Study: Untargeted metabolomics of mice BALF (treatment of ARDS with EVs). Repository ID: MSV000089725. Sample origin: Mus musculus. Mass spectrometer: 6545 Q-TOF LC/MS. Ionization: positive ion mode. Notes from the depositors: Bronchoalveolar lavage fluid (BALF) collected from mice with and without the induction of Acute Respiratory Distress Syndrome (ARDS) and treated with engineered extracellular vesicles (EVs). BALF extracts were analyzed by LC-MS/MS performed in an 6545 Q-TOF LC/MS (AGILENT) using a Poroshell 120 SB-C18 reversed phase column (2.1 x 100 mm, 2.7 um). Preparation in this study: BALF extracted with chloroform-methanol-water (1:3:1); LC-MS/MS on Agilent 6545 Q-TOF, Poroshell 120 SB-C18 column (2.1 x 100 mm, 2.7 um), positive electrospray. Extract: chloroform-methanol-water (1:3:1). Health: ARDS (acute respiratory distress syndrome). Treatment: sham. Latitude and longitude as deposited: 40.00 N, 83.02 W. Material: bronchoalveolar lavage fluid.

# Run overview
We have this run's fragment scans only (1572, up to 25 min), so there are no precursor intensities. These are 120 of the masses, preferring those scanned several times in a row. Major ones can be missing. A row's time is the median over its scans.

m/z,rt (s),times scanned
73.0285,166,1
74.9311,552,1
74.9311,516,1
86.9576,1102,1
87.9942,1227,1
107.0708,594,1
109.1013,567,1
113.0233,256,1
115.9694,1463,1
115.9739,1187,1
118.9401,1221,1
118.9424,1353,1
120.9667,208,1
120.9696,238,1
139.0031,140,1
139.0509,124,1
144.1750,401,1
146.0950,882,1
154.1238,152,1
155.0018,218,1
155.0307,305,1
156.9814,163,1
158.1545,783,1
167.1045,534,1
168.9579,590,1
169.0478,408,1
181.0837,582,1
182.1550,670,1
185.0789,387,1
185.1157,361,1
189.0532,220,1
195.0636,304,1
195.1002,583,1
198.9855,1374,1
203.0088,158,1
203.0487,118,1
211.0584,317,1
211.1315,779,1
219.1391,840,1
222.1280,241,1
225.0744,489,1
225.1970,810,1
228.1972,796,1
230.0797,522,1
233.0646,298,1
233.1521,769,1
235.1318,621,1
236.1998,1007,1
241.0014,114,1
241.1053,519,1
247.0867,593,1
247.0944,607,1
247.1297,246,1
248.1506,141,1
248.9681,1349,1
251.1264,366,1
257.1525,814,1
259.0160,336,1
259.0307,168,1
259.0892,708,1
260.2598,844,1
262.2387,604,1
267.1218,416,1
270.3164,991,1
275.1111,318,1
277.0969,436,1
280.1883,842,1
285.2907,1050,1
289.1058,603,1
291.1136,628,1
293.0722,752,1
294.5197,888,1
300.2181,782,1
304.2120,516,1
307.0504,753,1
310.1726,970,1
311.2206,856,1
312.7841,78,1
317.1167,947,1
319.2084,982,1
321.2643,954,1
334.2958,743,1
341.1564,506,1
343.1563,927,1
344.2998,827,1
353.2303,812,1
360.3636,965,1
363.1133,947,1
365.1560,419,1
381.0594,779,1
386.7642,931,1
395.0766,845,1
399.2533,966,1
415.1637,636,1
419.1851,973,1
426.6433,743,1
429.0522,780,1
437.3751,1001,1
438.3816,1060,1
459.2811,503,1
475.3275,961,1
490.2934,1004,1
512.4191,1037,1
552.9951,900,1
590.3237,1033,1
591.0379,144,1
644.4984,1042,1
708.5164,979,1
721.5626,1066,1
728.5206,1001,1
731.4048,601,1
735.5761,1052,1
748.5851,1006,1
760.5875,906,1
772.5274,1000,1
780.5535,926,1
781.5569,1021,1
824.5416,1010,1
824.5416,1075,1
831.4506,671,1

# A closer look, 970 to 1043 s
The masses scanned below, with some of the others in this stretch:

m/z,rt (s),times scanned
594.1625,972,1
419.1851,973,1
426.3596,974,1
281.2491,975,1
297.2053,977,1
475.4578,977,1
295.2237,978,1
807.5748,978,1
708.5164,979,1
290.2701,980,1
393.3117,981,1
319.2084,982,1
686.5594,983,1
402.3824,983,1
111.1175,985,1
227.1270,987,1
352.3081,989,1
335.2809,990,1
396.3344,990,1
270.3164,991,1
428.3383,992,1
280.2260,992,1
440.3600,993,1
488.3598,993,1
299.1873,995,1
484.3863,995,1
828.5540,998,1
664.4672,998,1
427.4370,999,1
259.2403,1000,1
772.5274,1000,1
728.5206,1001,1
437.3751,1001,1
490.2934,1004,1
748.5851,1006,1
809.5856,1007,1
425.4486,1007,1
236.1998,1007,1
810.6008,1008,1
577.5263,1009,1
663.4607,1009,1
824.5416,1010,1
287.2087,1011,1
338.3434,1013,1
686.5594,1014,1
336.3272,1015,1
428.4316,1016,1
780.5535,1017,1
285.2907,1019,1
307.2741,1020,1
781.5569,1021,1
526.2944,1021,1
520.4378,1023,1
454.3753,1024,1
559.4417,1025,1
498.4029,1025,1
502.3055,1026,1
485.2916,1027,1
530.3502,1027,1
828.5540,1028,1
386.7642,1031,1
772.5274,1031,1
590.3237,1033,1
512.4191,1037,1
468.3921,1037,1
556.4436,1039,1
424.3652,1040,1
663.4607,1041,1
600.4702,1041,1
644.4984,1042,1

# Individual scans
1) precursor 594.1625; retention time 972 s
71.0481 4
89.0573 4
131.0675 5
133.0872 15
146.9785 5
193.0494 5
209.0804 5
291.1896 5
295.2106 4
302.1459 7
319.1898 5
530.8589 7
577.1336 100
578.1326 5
Neutral losses: NH3 to 577.1336.

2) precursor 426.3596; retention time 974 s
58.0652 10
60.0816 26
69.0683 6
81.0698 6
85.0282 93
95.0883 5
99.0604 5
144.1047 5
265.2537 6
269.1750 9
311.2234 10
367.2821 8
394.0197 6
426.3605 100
Level 3: CAR 18:1 | C25H47NO4 | [M+H]+.

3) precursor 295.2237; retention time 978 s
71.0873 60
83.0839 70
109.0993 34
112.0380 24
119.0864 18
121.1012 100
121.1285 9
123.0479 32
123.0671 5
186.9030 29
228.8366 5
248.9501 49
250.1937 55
Unassigned.

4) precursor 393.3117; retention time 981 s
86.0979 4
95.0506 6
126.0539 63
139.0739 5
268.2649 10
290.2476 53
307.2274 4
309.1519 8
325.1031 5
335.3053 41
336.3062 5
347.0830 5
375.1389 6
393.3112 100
Tentatively Myristamidopropyl betaine, CCCCCCCCCCCCCC(=O)NCCC[N+](C)(C)CC(=O)[O-] or a related isomer (C21H42N2O3, [M+Na]+).

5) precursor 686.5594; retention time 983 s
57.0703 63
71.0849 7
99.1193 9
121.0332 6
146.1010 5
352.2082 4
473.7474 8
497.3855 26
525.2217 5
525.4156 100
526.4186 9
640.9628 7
Likely formula C39H72O8 ([M+NH4]+, ion C39H76NO8+).
Possible structures for C39H72O8 [M+NH4]+ (probability):
- CCCCCCCCCC(=O)OCC(COC(=O)C(CC)CCCC)(COC(=O)C(CC)CCCC)COC(=O)C(CC)CCCC (in silico): 0.13
- none of these: 0.87

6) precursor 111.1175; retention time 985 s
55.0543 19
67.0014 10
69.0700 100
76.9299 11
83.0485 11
The ion is C8H15+.

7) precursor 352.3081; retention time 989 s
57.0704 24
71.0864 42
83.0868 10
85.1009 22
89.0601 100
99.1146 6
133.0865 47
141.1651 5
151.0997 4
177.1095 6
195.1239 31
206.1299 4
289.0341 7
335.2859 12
Likely formula C18H38O5 ([M+NH4]+, ion C18H42NO5+).
Possible structures for C18H38O5 [M+NH4]+ (probability):
- 2-[2-[2-(2-decoxyethoxy)ethoxy]ethoxy]ethanol, CCCCCCCCCCOCCOCCOCCOCCO: 0.37
- 2-[2-[2-[2-(8-methylnonoxy)ethoxy]ethoxy]ethoxy]ethanol, CC(C)CCCCCCCOCCOCCOCCOCCO: 0.05
- none of these: 0.58

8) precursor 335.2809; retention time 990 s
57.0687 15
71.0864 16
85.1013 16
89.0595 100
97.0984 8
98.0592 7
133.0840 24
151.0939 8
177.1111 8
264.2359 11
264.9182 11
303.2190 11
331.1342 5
Appears at about the same time as scan 7, and together they fit one molecule, C18H38O5, as [M+NH4]+ there and [M+H]+ here. The ion is then C18H39O5+.

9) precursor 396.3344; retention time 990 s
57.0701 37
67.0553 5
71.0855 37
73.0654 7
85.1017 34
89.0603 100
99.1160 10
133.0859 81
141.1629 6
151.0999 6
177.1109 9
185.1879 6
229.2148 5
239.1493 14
Tentatively 2-[2-[2-[2-(2-decoxyethoxy)ethoxy]ethoxy]ethoxy]ethanol, CCCCCCCCCCOCCOCCOCCOCCOCCO or a related isomer (C20H42O6, [M+NH4]+).

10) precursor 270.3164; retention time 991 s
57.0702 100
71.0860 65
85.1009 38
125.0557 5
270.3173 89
The ion is C18H40N+. Likely class: Organonitrogen compounds.

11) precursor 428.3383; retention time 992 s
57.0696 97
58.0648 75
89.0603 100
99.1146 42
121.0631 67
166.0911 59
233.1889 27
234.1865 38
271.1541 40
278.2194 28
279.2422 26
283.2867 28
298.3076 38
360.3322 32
Best ion formula, uncertain: C24H46NO5+.

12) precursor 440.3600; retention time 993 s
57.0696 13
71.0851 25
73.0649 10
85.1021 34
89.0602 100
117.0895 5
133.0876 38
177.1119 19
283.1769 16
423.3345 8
Tentatively CCCCCCCCCCOCCOCCOCCOCCOCCOCCO or a related isomer (C22H46O7, [M+NH4]+).

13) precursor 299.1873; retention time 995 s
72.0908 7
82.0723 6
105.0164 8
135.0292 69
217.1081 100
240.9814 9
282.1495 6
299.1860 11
Tentative formulas, best first: C16H27O5+, score 0.53. The first would be C16H26O5 as [M+H]+.

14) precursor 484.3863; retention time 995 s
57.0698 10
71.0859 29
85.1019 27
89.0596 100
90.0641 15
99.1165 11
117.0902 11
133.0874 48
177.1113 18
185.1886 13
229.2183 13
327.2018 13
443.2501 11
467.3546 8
Tentatively CCCCCCCCCCOCCOCCOCCOCCOCCOCCOCCO or a related isomer (C24H50O8, [M+NH4]+).

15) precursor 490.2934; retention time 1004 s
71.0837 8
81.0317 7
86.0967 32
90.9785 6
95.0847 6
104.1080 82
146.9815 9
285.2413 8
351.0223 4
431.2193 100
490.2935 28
Tentative: LPC 14:0 (C22H46NO7P, [M+Na]+).

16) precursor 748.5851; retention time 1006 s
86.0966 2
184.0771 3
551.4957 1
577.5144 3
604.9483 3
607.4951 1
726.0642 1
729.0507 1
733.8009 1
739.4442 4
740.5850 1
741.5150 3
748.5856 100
Best ion formula, uncertain: C41H83NO8P+.

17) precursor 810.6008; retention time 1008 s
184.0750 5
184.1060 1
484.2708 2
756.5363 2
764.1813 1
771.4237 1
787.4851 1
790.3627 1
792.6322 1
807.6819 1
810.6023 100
Level 3: PC 38:4 | C46H84NO8P | [M+H]+.

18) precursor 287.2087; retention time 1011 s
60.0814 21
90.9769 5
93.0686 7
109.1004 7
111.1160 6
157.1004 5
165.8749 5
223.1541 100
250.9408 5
Unassigned.

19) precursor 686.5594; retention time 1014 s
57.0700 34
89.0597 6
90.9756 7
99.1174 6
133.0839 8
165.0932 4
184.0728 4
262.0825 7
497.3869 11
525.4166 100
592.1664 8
Likely formula C39H72O8 ([M+NH4]+, ion C39H76NO8+).
Possible structures for C39H72O8 [M+NH4]+ (probability):
- CCCCCCCCCC(=O)OCC(COC(=O)C(CC)CCCC)(COC(=O)C(CC)CCCC)COC(=O)C(CC)CCCC (in silico): 0.13
- none of these: 0.87

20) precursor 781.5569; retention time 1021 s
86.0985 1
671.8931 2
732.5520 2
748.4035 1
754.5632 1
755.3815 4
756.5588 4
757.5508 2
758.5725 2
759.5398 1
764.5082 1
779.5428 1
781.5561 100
Best ion formula, uncertain: C42H80NNaO8P+. The selected precursor is its M+1 isotope peak.

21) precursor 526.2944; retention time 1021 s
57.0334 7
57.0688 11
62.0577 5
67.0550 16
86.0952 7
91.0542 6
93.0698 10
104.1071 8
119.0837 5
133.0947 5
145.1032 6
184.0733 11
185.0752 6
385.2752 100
The ion is C27H45NO7P+.

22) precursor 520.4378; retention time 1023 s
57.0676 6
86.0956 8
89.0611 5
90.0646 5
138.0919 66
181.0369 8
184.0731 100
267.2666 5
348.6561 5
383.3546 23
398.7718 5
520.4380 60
Unknown.

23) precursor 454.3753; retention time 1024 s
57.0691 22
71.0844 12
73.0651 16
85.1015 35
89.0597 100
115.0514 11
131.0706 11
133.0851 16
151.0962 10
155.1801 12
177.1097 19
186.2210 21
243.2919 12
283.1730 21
The ion is C23H52NO7+.

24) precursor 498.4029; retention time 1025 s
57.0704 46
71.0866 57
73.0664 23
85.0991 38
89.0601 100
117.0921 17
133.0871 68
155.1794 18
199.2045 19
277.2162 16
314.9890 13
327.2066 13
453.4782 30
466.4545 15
Likely formula C25H52O8 ([M+NH4]+, ion C25H56NO8+).
Possible structures for C25H52O8 [M+NH4]+ (probability):
- CCCCCCCCCCCOCCOCCOCCOCCOCCOCCOCCO: 0.38
- CCCCCCCCCCCCOCC(O)COCCOCCOCCOCCOCCO: 0.17
- none of these: 0.45

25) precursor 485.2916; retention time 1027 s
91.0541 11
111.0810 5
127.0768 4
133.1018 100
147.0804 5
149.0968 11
[M+H]+ of C29H40O6; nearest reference CCCc1ccc(C2OC(C(O)CO)C3OC(c4ccc(CCC)cc4)OC(CCC)C3O2)cc1, or a close isomer.

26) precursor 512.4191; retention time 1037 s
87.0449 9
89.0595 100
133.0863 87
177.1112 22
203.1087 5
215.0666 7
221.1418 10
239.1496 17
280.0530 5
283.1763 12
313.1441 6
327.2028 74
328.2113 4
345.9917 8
Likely formula C26H54O8 ([M+NH4]+, ion C26H58NO8+).

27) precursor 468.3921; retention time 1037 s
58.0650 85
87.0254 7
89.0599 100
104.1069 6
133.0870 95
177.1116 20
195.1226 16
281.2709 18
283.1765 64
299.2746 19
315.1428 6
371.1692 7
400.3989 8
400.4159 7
The ion is C24H54NO7+.

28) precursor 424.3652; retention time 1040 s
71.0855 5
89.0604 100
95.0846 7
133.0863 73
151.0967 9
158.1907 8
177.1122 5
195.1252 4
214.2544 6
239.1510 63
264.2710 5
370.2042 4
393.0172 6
Likely Laureth-5, CCCCCCCCCCCCOCCOCCOCCOCCOCCO or a close isomer (C22H46O6, [M+NH4]+). Likely class: Organooxygen compounds.
Possible structures for C22H46O6 [M+NH4]+ (probability):
- Laureth-5, CCCCCCCCCCCCOCCOCCOCCOCCOCCO: 0.47
- CCCCCCCCCCC(C)OCCOCCOCCOCCOCCO: 0.17
- CCCCCCCCCC(CC)OCCOCCOCCOCCOCCO: 0.09
- CCCCCCCC(CCCC)OCCOCCOCCOCCOCCO: 0.04
- none of these: 0.23

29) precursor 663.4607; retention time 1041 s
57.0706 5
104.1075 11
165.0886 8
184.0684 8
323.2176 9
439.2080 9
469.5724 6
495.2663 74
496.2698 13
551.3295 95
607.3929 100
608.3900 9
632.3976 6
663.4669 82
Not annotated.

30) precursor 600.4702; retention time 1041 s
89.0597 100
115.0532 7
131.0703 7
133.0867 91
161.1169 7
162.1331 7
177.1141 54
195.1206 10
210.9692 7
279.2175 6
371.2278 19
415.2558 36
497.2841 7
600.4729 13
The ion is C30H66NO10+.

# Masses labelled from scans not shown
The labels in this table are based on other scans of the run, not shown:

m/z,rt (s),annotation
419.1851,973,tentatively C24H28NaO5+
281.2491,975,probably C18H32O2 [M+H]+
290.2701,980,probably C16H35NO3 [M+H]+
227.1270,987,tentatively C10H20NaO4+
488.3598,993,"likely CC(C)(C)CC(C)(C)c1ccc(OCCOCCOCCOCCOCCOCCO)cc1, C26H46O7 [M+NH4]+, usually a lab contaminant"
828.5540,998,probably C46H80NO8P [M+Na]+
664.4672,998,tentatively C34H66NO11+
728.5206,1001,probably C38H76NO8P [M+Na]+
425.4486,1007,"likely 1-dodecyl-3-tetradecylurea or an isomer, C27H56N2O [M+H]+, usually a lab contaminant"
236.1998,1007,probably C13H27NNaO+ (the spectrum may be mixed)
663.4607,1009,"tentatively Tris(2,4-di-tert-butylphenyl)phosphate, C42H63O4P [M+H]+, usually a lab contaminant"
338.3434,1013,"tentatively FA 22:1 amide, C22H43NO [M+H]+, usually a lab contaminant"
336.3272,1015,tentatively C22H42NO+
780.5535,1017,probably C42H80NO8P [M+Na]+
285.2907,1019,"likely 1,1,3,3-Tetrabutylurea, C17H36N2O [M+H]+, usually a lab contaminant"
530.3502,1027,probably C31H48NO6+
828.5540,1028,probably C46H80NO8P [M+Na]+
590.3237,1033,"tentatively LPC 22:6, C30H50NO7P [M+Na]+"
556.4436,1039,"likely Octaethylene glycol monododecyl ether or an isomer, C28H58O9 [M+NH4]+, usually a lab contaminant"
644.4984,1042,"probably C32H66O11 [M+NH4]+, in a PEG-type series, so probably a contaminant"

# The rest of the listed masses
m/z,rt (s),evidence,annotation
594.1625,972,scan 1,unknown
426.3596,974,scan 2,"CAR 18:1, C25H47NO4 [M+H]+"
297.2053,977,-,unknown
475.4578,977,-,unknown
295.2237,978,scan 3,unknown
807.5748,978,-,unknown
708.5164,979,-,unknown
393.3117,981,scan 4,"tentatively Myristamidopropyl betaine or an isomer, C21H42N2O3 [M+Na]+, usually a lab contaminant"
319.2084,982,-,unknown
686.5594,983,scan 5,probably C39H72O8 [M+NH4]+
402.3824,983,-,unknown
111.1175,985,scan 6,C8H15+
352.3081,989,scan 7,probably C18H38O5 [M+NH4]+
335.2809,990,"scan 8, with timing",probably [M+H]+ of the molecule that gives 352.3081 (C18H38O5)
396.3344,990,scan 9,"tentatively 2-[2-[2-[2-(2-decoxyethoxy)ethoxy]ethoxy]ethoxy]ethanol or an isomer, C20H42O6 [M+NH4]+, usually a lab contaminant"
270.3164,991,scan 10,C18H40N+
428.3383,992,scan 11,tentatively C24H46NO5+
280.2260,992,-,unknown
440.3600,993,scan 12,"tentatively CCCCCCCCCCOCCOCCOCCOCCOCCOCCO or an isomer, C22H46O7 [M+NH4]+, usually a lab contaminant"
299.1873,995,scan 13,unknown
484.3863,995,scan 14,"tentatively CCCCCCCCCCOCCOCCOCCOCCOCCOCCOCCO or an isomer, C24H50O8 [M+NH4]+, usually a lab contaminant"
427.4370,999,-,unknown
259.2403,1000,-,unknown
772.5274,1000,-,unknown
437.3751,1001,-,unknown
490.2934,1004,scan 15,"tentatively LPC 14:0 or an isomer, C22H46NO7P [M+Na]+"
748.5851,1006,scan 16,tentatively C41H83NO8P+
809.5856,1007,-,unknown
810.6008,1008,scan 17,"PC 38:4, C46H84NO8P [M+H]+"
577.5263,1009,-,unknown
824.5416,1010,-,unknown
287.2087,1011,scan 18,unknown
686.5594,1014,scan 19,probably C39H72O8 [M+NH4]+
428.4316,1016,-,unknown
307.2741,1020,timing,"probably [M+Na]+ of the molecule that gives 285.2907 (likely 1,1,3,3-Tetrabutylurea), usually a lab contaminant"
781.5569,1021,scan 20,perhaps an isotope peak of C42H80NNaO8P+
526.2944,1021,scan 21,C27H45NO7P+
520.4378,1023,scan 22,unknown
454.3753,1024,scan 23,C23H52NO7+
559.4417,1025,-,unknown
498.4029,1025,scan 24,probably C25H52O8 [M+NH4]+
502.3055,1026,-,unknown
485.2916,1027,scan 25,"tentatively CCCc1ccc(C2OC(C(O)CO)C3OC(c4ccc(CCC)cc4)OC(CCC)C3O2)cc1 or an isomer, C29H40O6 [M+H]+"
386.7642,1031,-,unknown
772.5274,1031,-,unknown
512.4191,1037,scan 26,"probably C26H54O8 [M+NH4]+, in a PEG-type series, so probably a contaminant"
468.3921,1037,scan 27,"C24H54NO7+, in a PEG-type series, so probably a contaminant"
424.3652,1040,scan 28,"likely Laureth-5 or an isomer, C22H46O6 [M+NH4]+, usually a lab contaminant"
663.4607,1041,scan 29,unknown
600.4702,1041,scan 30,"C30H66NO10+, in a PEG-type series, so probably a contaminant"

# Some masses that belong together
- At 989 s, 2 masses probably come from one molecule, C18H38O5: 352.3081 [M+NH4]+ and 335.2809 [M+H]+.
- At 1019 s, 2 masses probably come from one molecule, likely 1,1,3,3-Tetrabutylurea (C17H36N2O), usually a lab contaminant: 285.2907 [M+H]+ and 307.2741 [M+Na]+.